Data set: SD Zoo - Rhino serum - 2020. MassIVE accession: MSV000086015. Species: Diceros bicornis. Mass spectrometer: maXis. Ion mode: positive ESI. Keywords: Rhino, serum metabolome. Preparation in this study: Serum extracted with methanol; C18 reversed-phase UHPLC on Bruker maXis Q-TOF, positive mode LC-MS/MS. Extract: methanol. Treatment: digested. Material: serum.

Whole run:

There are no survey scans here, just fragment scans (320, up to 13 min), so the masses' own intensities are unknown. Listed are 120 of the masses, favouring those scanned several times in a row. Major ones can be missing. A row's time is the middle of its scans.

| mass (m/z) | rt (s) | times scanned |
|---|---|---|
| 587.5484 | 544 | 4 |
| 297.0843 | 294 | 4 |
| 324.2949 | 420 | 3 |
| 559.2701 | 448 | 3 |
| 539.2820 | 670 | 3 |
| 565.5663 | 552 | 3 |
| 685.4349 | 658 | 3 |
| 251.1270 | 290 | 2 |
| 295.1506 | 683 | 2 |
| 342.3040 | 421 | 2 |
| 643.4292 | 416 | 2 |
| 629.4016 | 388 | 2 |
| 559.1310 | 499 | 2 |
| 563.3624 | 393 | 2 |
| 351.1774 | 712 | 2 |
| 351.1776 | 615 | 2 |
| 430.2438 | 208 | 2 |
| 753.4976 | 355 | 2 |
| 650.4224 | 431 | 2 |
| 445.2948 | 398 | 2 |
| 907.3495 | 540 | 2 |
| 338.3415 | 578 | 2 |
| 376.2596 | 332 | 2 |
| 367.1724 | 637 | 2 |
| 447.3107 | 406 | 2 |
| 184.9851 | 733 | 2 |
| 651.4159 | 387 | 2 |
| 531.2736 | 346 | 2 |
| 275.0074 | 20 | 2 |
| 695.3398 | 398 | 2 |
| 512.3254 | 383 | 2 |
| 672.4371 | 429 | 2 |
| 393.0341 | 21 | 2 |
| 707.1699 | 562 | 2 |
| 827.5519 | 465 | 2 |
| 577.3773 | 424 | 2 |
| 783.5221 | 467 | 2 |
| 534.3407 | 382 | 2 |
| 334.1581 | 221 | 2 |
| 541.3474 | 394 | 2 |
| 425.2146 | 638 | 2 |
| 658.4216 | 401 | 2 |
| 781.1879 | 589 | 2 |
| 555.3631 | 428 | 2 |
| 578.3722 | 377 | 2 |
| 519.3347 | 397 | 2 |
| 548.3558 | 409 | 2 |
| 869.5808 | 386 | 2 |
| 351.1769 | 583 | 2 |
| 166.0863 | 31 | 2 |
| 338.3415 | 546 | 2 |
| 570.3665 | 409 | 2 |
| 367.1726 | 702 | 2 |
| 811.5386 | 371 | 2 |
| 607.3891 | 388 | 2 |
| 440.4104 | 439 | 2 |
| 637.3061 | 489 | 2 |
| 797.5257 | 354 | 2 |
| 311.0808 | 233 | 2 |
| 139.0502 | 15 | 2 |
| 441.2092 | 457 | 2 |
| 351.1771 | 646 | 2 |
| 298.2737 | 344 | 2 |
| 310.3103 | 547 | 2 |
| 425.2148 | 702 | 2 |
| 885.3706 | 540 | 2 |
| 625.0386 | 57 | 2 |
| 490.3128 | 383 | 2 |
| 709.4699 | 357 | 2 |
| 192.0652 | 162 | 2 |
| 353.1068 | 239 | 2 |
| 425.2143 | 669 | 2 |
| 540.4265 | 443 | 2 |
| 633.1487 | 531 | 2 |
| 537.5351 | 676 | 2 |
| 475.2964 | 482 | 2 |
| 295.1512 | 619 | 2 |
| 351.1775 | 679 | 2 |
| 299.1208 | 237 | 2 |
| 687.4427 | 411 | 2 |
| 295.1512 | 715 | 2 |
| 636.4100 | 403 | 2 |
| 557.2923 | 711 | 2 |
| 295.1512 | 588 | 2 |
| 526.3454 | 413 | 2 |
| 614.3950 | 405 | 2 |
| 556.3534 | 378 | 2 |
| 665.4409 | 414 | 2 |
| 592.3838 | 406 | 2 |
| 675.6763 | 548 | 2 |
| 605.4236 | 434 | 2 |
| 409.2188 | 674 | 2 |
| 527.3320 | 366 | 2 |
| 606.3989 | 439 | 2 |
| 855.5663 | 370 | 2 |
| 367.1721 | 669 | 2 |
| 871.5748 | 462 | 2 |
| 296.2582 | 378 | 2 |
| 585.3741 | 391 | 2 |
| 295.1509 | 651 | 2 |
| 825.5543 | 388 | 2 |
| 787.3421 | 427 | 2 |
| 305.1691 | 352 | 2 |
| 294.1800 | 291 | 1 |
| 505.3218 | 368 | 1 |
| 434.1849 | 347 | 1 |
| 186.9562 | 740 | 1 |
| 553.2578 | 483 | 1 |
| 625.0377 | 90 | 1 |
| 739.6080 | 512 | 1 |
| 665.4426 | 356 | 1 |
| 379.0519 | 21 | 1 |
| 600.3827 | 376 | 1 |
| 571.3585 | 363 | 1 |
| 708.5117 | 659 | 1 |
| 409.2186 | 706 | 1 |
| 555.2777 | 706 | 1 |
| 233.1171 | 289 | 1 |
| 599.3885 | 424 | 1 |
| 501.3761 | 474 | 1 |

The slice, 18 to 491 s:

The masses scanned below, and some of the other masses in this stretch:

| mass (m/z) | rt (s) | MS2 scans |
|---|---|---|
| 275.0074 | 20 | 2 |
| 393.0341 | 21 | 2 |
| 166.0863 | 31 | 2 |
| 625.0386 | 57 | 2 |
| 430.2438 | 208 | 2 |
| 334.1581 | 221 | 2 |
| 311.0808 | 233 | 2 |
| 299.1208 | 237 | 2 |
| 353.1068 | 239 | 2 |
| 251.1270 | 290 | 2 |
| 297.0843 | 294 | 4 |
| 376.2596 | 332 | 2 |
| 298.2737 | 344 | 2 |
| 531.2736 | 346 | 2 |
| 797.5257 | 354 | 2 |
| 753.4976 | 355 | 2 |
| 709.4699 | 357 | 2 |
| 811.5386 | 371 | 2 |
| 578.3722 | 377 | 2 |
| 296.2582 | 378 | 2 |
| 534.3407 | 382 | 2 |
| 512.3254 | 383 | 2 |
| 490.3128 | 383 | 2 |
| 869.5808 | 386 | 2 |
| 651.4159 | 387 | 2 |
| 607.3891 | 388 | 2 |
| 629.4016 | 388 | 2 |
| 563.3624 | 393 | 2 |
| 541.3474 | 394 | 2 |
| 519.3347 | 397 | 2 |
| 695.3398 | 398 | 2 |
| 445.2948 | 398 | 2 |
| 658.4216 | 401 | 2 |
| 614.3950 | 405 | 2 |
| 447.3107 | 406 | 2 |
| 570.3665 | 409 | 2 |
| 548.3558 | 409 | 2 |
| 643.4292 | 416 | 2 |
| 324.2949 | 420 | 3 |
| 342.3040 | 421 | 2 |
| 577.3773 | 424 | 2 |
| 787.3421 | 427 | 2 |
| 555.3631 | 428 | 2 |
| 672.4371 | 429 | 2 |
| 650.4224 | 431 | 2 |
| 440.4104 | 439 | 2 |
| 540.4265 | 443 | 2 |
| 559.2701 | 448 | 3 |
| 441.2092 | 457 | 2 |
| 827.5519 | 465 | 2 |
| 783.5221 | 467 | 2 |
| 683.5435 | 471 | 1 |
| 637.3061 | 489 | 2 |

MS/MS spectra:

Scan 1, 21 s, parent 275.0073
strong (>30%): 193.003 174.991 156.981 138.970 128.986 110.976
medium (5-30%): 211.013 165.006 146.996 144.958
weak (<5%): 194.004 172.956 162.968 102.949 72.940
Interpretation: Reads as metal adduct ion.

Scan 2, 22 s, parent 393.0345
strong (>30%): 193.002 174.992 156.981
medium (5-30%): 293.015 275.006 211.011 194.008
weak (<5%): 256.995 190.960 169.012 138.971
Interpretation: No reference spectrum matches. Candidate ion formulas, none certain: C11H13N4O10S+, score 0.41.

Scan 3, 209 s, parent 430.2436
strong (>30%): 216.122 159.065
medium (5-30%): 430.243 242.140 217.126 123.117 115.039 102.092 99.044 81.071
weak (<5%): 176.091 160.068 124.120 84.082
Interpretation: [M+H]+ of C21H35NO8, probably COC(=O)CCC(=O)OCCN1C(C)(C)CC(OC(=O)CCC(=O)OC)CC1(C)C.
Structure candidates for C21H35NO8 [M+H]+, most likely first:
- COC(=O)CCC(=O)OCCN1C(C)(C)CC(OC(=O)CCC(=O)OC)CC1(C)C, p=0.78
- other, p=0.22
Peak formulas, by exact mass:
- m/z 81.071 C6H9+
- m/z 99.044 C5H7O2+
- m/z 102.092 C5H12NO+
- m/z 115.039 C5H7O3+ (*C(=O)CCC(=O)OC)
- m/z 123.117 C9H15+
- m/z 159.065 C7H11O4+ (*CCOC(=O)CCC(=O)OC)
- m/z 216.122 C10H18NO4+
- m/z 430.243 precursor

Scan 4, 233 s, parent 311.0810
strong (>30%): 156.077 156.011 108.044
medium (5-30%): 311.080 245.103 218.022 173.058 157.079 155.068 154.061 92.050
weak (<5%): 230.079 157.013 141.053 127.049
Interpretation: [M+H]+ of C12H14N4O4S, probably Sulfadimethoxine, COc1cc(NS(=O)(=O)c2ccc(N)cc2)nc(OC)n1.
Structure candidates for C12H14N4O4S [M+H]+, most likely first:
- Sulfadimethoxine, COc1cc(NS(=O)(=O)c2ccc(N)cc2)nc(OC)n1, p=0.79
- sulphamoprine, COc1cc(OC)nc(NS(=O)(=O)c2ccc(N)cc2)n1, p=0.09
- Sulfadoxine, COc1ncnc(NS(=O)(=O)c2ccc(N)cc2)c1OC, p=0.05
- other, p=0.07
Peak formulas, by exact mass:
- m/z 92.050 C6H6N+ (*c1ccc(N)cc1)
- m/z 108.044 C6H6NO+
- m/z 154.061 C6H8N3O2+ (*Nc1cc(OC)nc(OC)n1)
- m/z 156.011 C6H6NO2S+ (*S(=O)(=O)c1ccc(N)cc1)
- m/z 156.077 C6H10N3O2+ (*Nc1cc(OC)nc(OC)n1)
- m/z 218.022 C6H8N3O4S+ (*S(=O)(=O)Nc1cc(OC)nc(OC)n1)
- m/z 245.103 C12H13N4O2+ (H2O2S lost)
- m/z 311.080 precursor

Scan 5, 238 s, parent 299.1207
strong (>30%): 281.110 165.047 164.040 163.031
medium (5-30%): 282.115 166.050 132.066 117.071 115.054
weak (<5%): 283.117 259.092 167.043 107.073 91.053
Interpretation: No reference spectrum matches. No formula scored well. Losses from the precursor: H2O to 281.110. Small ions: 132.066 C5H10NO3+, 115.054 C9H7+.

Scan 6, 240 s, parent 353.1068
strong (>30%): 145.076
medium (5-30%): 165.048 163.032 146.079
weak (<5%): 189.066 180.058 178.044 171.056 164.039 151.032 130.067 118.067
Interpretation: Best ion formula, uncertain: C18H17N4O2S+.
Peak formulas, by exact mass:
- m/z 145.076 C9H9N2+
- m/z 163.032 C8H7N2S+
- m/z 165.048 C8H9N2S+
- m/z 171.056 C10H7N2O+
- m/z 178.044 C8H8N3S+

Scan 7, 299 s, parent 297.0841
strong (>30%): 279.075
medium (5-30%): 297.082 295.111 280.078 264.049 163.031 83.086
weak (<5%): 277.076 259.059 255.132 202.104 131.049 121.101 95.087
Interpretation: [M+H]+ of C14H11F3N2O2, probably Flunixin, Cc1c(Nc2ncccc2C(=O)O)cccc1C(F)(F)F. A better scan would help confirm this.
Structure candidates for C14H11F3N2O2 [M+H]+, most likely first:
- Flunixin, Cc1c(Nc2ncccc2C(=O)O)cccc1C(F)(F)F, p=0.86
- other, p=0.14
Peak formulas, by exact mass:
- m/z 83.086 C6H11+
- m/z 279.075 C14H10F3N2O+ (H2O lost)
- m/z 297.082 precursor

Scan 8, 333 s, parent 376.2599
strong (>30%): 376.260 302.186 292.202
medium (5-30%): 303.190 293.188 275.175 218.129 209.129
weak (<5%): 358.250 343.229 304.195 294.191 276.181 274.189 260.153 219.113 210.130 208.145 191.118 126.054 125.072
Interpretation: [M+H]+ of C21H33N3O3, probably CC(C)(C)C(=O)Nc1cc(NC(=O)C(C)(C)C)cc(NC(=O)C(C)(C)C)c1. Class: Benzene and substituted derivatives.
Structure candidates for C21H33N3O3 [M+H]+, most likely first:
- CC(C)(C)C(=O)Nc1cc(NC(=O)C(C)(C)C)cc(NC(=O)C(C)(C)C)c1, p=0.71
- other, p=0.29
Peak formulas, by exact mass:
- m/z 125.072 C6H9N2O+
- m/z 126.054 C6H8NO2+
- m/z 191.118 C11H15N2O+
- m/z 208.145 C11H18N3O+
- m/z 209.129 C11H17N2O2+
- m/z 218.129 C12H16N3O+
- m/z 219.113 C12H15N2O2+
- m/z 275.175 C16H23N2O2+ (*c1cc(NC(=O)C(C)(C)C)cc(NC(=O)C(C)(C)C)c1)
- m/z 292.202 C16H26N3O2+ (*Nc1cc(NC(=O)C(C)(C)C)cc(NC(=O)C(C)(C)C)c1)
- m/z 293.188 C19H23N3+•
- m/z 302.186 C17H24N3O2+ (C4H10O lost)
- m/z 358.250 C21H32N3O2+ (H2O lost)
- m/z 376.260 precursor

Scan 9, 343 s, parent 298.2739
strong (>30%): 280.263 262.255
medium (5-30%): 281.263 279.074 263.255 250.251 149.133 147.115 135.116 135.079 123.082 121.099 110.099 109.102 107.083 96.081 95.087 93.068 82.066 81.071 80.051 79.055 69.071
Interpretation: The ion is C18H36NO2+. A better scan would help confirm this.

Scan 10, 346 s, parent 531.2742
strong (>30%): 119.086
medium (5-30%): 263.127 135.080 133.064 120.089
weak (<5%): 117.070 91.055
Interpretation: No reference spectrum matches. No formula scored well. Small ions: 135.080 C9H11O+, 119.086 C9H11+.

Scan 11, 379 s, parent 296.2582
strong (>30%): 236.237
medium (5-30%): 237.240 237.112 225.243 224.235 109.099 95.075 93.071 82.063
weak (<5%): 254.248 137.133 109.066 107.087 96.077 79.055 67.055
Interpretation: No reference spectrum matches. Candidate ion formulas, none certain: C18H34NO2+, score 0.28. Losses from the precursor: C2H4O2 to 236.237.

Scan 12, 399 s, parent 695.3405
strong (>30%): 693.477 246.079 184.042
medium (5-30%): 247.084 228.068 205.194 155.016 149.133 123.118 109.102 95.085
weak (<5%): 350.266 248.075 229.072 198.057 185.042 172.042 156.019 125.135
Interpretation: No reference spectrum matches. No formula scored well. Small ions: 149.133 C11H17+, 109.102 C8H13+, 95.085 C7H11+.

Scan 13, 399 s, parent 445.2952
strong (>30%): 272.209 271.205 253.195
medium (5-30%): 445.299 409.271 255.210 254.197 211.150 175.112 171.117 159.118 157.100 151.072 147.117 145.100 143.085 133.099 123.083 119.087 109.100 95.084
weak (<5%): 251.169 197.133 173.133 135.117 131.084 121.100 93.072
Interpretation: C27H41O5+; most likely C27H40O5 as [M+H]+. No structure assigned. Class: Steroids and steroid derivatives. A better scan would help confirm this.
Peak formulas, by exact mass:
- m/z 121.100 C9H13+
- m/z 135.117 C10H15+
- m/z 143.085 C11H11+
- m/z 147.117 C11H15+
- m/z 171.117 C13H15+
- m/z 173.133 C13H17+
- m/z 175.112 C12H15O+
- m/z 197.133 C15H17+
- m/z 253.195 C19H25+
- m/z 255.210 C19H27+
- m/z 271.205 C19H27O+
- m/z 445.299 precursor

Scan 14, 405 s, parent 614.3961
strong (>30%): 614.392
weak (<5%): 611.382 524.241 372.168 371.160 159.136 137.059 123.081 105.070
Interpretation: Best ion formula, uncertain: C38H52N3O4+. A better scan would help confirm this.

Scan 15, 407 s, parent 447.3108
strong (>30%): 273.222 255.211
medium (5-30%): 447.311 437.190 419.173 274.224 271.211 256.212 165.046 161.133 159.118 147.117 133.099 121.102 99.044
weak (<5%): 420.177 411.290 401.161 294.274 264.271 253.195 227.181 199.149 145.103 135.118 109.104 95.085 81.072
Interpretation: Best ion formula, uncertain: C27H43O5+. A better scan would help confirm this.
Peak formulas, by exact mass:
- m/z 99.044 C5H7O2+
- m/z 121.102 C9H13+
- m/z 147.117 C11H15+
- m/z 159.118 C12H15+
- m/z 161.133 C12H17+
- m/z 253.195 C19H25+
- m/z 255.211 C19H27+
- m/z 273.222 C19H29O+
- m/z 447.311 precursor

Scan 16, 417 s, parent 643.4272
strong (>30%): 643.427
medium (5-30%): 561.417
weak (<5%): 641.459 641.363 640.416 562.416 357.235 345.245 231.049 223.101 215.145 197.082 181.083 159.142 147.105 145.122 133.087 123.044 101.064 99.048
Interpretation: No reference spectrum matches. No formula scored well. Small ions: 145.122 C8H17O2+, 123.044 C7H7O2+.

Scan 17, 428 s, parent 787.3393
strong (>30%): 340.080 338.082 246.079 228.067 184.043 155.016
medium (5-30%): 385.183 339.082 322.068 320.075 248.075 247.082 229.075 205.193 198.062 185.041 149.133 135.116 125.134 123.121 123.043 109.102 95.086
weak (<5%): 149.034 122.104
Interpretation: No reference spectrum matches. No formula scored well. Small ions: 149.133 C11H17+, 109.102 C8H13+, 95.086 C7H11+.

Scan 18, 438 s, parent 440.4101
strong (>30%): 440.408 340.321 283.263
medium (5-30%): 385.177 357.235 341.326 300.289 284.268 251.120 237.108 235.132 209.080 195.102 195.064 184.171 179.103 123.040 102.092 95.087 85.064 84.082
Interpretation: C27H54NO3+; most likely C27H53NO3 as [M+H]+. No structure assigned. A better scan would help confirm this.
Structure candidates for C27H53NO3 [M+H]+, most likely first:
- CCCCCCCCCCCCCCCC(=O)OCCN1C(C)(C)CC(O)CC1(C)C (in silico), p=0.16
- other, p=0.84
Peak formulas, by exact mass:
- m/z 84.082 C5H10N+
- m/z 85.064 C5H9O+
- m/z 102.092 C5H12NO+
- m/z 283.263 C18H35O2+
- m/z 300.289 C18H38NO2+
- m/z 340.321 C21H42NO2+
- m/z 440.408 precursor

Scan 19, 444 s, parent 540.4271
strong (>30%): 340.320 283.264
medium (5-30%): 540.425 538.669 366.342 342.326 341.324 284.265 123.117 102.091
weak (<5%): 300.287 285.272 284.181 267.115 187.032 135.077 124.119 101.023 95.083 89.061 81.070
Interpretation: C31H58NO6+; most likely C31H57NO6 as [M+H]+. No structure assigned. Class: Fatty Acyls.
Structure candidates for C31H57NO6 [M+H]+, most likely first:
- CCCCCCCCCCCCCCCC(=O)OCCN1C(C)(C)CC(OC(=O)CCC(=O)O)CC1(C)C (in silico), p=0.23
- other, p=0.77
Peak formulas, by exact mass:
- m/z 81.070 C6H9+
- m/z 102.091 C5H12NO+
- m/z 123.117 C9H15+
- m/z 283.264 C18H35O2+
- m/z 340.320 C21H42NO2+
- m/z 540.425 precursor

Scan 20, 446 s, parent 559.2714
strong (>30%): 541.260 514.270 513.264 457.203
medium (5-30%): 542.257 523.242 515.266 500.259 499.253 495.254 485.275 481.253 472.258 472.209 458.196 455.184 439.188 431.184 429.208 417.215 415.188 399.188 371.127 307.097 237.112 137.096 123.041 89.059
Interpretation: Best ion formula, uncertain: C34H39O7+.
Structure candidates for C34H38O7 [M+H]+, most likely first:
- CC1(C)CCCC2(C)C3=CC(=O)C(=O)C(=C4C(=O)C5C(C)(C)CCCC5(C)c5cc(O)c(O)cc54)C3=C(O)C(O)=C12, p=0.22
- CC(=O)C1=C(O)C2(O)C(=O)C3=C(O)c4c(O)ccc(-c5ccc(C(C)C)cc5)c4CC3(C)CC2(C)C(C(C)C)C1=O, p=0.06
- other, p=0.72
Peak formulas, by exact mass:
- m/z 137.096 C9H13O+
- m/z 237.112 C13H17O4+
- m/z 307.097 C19H15O4+
- m/z 371.127 C24H19O4+
- m/z 429.208 C28H29O4+
- m/z 455.184 C29H27O5+
- m/z 495.254 C33H35O4+ (CH2O2 + H2O lost)
- m/z 513.264 C33H37O5+ (CH2O2 lost)
- m/z 541.260 C34H37O6+ (H2O lost)

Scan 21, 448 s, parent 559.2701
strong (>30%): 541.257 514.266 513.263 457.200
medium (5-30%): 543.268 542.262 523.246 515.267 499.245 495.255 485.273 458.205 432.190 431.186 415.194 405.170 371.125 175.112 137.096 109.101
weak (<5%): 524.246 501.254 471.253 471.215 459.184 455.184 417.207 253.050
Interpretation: Best ion formula, uncertain: C34H39O7+.
Structure candidates for C34H38O7 [M+H]+, most likely first:
- CC1(C)CCCC2(C)C3=CC(=O)C(=O)C(=C4C(=O)C5C(C)(C)CCCC5(C)c5cc(O)c(O)cc54)C3=C(O)C(O)=C12, p=0.22
- CC(=O)C1=C(O)C2(O)C(=O)C3=C(O)c4c(O)ccc(-c5ccc(C(C)C)cc5)c4CC3(C)CC2(C)C(C(C)C)C1=O, p=0.06
- other, p=0.72
Peak formulas, by exact mass:
- m/z 109.101 C8H13+
- m/z 137.096 C9H13O+
- m/z 175.112 C12H15O+
- m/z 405.170 C25H25O5+
- m/z 431.186 C27H27O5+
- m/z 457.200 C29H29O5+
- m/z 471.215 C30H31O5+ (C4H8O2 lost)
- m/z 495.255 C33H35O4+ (CH2O2 + H2O lost)
- m/z 513.263 C33H37O5+ (CH2O2 lost)
- m/z 541.257 C34H37O6+ (H2O lost)

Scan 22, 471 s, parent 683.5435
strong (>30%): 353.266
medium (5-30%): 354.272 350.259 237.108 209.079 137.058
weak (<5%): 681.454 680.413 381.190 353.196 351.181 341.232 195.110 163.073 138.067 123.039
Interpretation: The ion is C38H76NaO8+. A better scan would help confirm this.
Peak formulas, by exact mass:
- m/z 137.058 C6H10NaO2+
- m/z 353.266 C19H38NaO4+

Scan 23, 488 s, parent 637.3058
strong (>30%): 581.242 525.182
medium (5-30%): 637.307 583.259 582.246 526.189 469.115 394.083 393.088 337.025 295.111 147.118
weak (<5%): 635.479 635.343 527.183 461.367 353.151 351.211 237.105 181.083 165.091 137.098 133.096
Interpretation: Best ion formula, uncertain: C33H51O8P2+.
Structure candidates for C33H50O8P2 [M+H]+, most likely first:
- CC(C)(C)c1ccc(OP2(=O)OCC3(CO2)COP(=O)(Oc2ccc(C(C)(C)C)cc2C(C)(C)C)OC3)c(C(C)(C)C)c1, p=0.47
- other, p=0.53
Peak formulas, by exact mass:
- m/z 147.118 C11H15+
- m/z 165.091 C10H13O2+
- m/z 295.111 C22H15O+
- m/z 525.182 C25H35O8P2+
- m/z 526.189 C25H36O8P2+•
- m/z 581.242 C29H43O8P2+ (C4H8 lost)
- m/z 583.259 C29H45O8P2+ (C4H6 lost)
- m/z 637.307 precursor

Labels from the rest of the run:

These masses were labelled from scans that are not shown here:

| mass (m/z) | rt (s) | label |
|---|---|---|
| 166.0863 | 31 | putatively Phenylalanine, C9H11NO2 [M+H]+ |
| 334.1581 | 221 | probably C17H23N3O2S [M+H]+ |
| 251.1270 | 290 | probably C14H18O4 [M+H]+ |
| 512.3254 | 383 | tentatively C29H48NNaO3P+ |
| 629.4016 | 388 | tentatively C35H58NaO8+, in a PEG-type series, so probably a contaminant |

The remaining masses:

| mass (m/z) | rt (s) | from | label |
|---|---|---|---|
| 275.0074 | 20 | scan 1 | probably a metal adduct ion |
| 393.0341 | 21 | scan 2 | unlabelled |
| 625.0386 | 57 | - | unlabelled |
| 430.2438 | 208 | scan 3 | likely COC(=O)CCC(=O)OCCN1C(C)(C)CC(OC(=O)CCC(=O)OC)CC1(C)C, C21H35NO8 [M+H]+, usually a lab contaminant |
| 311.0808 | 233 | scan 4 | likely Sulfadimethoxine, C12H14N4O4S [M+H]+, often an added standard |
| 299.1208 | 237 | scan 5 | unlabelled |
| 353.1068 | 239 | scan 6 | tentatively C18H17N4O2S+ |
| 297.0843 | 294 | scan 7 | likely Flunixin, C14H11F3N2O2 [M+H]+ |
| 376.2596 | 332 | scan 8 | likely CC(C)(C)C(=O)Nc1cc(NC(=O)C(C)(C)C)cc(NC(=O)C(C)(C)C)c1, C21H33N3O3 [M+H]+, usually a lab contaminant |
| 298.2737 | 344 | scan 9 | probably C18H36NO2+ |
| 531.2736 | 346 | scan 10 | unlabelled |
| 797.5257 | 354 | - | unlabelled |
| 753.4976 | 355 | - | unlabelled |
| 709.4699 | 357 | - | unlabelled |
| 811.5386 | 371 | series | probably a PEG-type polymer or detergent, one of a series 44.026 Da apart in neutral mass |
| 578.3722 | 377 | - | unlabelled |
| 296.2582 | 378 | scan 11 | unlabelled |
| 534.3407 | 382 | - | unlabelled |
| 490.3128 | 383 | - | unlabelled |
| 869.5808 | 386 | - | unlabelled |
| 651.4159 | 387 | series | probably a PEG-type polymer or detergent, one of a series 44.026 Da apart in neutral mass |
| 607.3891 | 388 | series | probably a PEG-type polymer or detergent, one of a series 44.026 Da apart in neutral mass |
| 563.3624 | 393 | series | probably a PEG-type polymer or detergent, one of a series 44.026 Da apart in neutral mass |
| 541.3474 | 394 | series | probably a PEG-type polymer or detergent, one of a series 44.026 Da apart in neutral mass |
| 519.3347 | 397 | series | probably a PEG-type polymer or detergent, one of a series 44.026 Da apart in neutral mass |
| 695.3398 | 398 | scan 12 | unlabelled |
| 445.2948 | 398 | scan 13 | probably C27H40O5 [M+H]+ |
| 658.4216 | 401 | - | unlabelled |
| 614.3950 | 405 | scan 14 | tentatively C38H52N3O4+ |
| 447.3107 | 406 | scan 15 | tentatively C27H43O5+ |
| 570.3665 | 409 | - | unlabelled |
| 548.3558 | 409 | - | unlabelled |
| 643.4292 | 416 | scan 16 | unlabelled |
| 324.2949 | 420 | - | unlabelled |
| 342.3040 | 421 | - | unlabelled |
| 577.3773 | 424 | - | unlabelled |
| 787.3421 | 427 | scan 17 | unlabelled |
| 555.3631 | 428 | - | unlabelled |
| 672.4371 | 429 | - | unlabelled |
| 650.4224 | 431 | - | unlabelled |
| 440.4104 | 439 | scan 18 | probably C27H53NO3 [M+H]+ |
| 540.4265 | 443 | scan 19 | probably C31H57NO6 [M+H]+ |
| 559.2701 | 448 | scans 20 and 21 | tentatively C34H39O7+ |
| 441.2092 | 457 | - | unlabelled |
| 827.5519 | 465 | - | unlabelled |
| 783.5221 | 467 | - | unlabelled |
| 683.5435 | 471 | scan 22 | probably C38H76NaO8+ |
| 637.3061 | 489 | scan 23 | tentatively C33H51O8P2+ |